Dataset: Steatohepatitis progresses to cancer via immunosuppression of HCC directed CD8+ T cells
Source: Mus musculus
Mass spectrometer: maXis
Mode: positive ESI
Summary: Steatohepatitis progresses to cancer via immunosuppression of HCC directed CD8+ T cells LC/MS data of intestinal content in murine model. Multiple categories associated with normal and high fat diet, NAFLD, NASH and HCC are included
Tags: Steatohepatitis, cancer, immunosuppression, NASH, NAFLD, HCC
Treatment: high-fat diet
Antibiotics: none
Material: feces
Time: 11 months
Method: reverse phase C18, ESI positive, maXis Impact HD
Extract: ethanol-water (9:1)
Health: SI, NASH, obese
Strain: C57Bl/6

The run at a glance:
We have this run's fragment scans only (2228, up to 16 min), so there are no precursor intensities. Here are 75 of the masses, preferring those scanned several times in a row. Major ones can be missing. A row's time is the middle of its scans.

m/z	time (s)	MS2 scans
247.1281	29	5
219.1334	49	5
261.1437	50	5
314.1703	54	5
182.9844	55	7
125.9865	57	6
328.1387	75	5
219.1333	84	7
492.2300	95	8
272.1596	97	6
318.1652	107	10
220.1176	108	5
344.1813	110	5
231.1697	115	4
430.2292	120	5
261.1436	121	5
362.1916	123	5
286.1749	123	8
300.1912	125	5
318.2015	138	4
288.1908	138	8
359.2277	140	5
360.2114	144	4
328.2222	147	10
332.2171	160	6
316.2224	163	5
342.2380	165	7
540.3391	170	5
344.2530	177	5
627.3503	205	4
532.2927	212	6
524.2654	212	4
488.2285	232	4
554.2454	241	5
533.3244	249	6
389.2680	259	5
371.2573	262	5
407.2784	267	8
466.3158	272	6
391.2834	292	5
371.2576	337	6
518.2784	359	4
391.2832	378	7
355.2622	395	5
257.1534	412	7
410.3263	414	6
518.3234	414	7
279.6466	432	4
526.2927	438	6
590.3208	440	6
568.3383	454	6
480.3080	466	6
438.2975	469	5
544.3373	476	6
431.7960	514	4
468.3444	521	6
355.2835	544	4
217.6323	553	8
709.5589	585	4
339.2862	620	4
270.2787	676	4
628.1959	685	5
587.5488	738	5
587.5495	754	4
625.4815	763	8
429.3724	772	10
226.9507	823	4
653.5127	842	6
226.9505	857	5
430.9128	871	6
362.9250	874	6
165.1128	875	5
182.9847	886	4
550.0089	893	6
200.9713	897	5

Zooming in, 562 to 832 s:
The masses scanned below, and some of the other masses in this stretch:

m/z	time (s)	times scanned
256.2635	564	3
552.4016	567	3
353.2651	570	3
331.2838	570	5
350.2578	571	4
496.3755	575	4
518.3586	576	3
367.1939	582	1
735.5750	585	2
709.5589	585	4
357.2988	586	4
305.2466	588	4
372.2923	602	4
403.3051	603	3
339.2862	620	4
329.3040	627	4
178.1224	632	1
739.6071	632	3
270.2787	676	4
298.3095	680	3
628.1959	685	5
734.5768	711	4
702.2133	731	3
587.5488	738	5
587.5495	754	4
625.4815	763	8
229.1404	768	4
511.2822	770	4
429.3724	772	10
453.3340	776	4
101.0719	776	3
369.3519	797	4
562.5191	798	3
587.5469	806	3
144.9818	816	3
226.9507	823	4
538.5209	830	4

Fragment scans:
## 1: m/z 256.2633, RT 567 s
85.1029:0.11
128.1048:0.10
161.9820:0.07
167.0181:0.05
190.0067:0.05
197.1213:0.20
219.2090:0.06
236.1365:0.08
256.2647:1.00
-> Ion formula probably C16H34NO+. This scan alone may not settle the call.

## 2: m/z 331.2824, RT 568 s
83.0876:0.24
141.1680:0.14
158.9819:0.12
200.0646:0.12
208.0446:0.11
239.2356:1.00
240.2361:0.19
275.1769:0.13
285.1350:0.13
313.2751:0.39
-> Ion formula probably C19H39O4+.

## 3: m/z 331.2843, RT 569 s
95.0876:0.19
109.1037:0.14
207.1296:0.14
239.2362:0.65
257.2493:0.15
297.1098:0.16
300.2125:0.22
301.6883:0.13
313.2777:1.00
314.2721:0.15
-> Composition C19H39O4+; not identified further.

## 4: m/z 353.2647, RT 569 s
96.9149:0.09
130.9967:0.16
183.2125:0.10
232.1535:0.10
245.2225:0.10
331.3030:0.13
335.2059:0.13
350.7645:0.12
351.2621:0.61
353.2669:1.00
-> Composition C19H38NaO4+; not identified further. This ion alone may not settle the call.

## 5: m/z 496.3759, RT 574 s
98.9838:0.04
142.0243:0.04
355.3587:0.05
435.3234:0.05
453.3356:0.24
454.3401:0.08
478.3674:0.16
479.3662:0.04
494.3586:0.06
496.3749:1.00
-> Ion formula probably C25H55NO6P+. This scan alone may not settle the call.
Peaks: m/z 496.3749 C25H55NO6P+ precursor | m/z 478.3674 C25H53NO5P+ loss of H2O | m/z 453.3356 C23H50O6P+ loss of C2H5N | m/z 435.3234 C23H48O5P+ loss of C2H7NO | m/z 355.3587 C23H47O2+ loss of C2H8NO4P | m/z 98.9838 H4O4P+

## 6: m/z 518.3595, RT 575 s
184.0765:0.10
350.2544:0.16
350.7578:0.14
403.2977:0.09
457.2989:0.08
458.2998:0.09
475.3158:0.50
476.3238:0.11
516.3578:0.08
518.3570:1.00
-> Composition C25H54NNaO6P+; not identified further. This ion alone may not settle the call.

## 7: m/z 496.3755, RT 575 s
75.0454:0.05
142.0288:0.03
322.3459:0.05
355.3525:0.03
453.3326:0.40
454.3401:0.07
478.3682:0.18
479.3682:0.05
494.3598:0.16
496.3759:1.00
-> Composition C25H55NO6P+; not identified further.

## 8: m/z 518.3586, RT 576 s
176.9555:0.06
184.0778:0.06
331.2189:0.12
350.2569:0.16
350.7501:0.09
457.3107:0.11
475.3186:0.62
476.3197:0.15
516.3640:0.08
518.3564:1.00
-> Composition C25H54NNaO6P+; not identified further. This ion alone may not settle the call.

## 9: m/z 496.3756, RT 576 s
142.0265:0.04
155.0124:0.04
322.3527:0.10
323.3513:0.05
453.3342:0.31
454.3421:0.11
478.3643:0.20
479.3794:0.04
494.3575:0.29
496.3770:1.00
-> Composition C25H55NO6P+; not identified further.

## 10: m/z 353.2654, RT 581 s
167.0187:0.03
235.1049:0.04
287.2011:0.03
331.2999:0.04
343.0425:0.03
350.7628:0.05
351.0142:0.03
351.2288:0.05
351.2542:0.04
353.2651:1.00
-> Composition C19H38NaO4+; not identified further. This ion alone may not settle the call.

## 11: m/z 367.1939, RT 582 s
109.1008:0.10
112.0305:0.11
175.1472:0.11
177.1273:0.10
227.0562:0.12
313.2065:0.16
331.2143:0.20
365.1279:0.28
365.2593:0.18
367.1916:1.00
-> By mass alone: 109.1008 C8H13+.

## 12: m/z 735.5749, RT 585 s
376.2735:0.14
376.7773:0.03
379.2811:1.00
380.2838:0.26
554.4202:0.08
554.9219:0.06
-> Composition C42H80NaO8+; not identified further. Likely class: Glycerolipids.
Peaks: m/z 379.2811 C21H40NaO4+

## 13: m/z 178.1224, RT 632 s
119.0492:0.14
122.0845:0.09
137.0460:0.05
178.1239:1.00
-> Composition C11H16NO+; not identified further.
Peaks: m/z 178.1239 C11H16NO+ precursor | m/z 119.0492 C8H7O+ loss of C3H9N

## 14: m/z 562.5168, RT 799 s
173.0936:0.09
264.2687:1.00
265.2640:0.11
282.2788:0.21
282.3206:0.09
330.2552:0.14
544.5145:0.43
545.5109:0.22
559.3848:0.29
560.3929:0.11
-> Lipid: Cer 18:1;O2/18:2 (C36H67NO3, [M+H]+).
Peaks: m/z 282.2788 C18H36NO+ | m/z 264.2687 C18H34N+

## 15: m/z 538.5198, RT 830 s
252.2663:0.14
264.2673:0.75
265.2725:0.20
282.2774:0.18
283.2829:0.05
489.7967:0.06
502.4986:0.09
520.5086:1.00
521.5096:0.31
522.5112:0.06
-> C34H67NO3, seen as [M+H]+: Cer 18:1;O2/16:0.
Peaks: m/z 520.5086 C34H66NO2+ loss of H2O | m/z 502.4986 C34H64NO+ loss of 2 H2O

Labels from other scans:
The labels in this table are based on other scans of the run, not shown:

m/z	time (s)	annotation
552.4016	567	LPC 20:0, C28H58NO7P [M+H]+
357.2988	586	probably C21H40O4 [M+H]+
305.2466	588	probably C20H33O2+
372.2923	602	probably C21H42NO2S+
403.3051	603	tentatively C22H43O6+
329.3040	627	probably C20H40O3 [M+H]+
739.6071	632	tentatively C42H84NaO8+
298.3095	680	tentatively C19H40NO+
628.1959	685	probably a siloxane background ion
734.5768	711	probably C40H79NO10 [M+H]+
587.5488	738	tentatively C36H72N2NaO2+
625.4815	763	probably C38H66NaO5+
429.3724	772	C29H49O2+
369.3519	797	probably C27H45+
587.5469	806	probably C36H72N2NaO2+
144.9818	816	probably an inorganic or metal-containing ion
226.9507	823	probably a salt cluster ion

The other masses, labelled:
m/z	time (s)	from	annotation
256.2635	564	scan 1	tentatively C16H34NO+
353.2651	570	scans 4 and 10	probably C19H38NaO4+
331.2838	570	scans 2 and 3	tentatively C19H39O4+
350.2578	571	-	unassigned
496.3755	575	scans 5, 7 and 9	tentatively C25H55NO6P+
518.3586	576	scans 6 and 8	probably C25H54NNaO6P+
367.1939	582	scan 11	unassigned
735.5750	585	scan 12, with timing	probably [2M+Na]+ of the molecule that gives 357.2988 (C21H40O4)
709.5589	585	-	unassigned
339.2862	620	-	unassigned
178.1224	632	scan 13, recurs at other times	C11H16NO+ (perhaps background, or a peak's tail)
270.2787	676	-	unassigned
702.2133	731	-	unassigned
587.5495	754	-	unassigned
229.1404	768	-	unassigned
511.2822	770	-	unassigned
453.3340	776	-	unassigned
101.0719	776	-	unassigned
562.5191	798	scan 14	Cer 18:1;O2/18:2, C36H67NO3 [M+H]+
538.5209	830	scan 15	putatively Cer 18:1;O2/16:0, C34H67NO3 [M+H]+

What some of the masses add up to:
- At 586 s, 2 masses probably come from one molecule, C21H40O4: 357.2988 [M+H]+ and 735.5750 [2M+Na]+.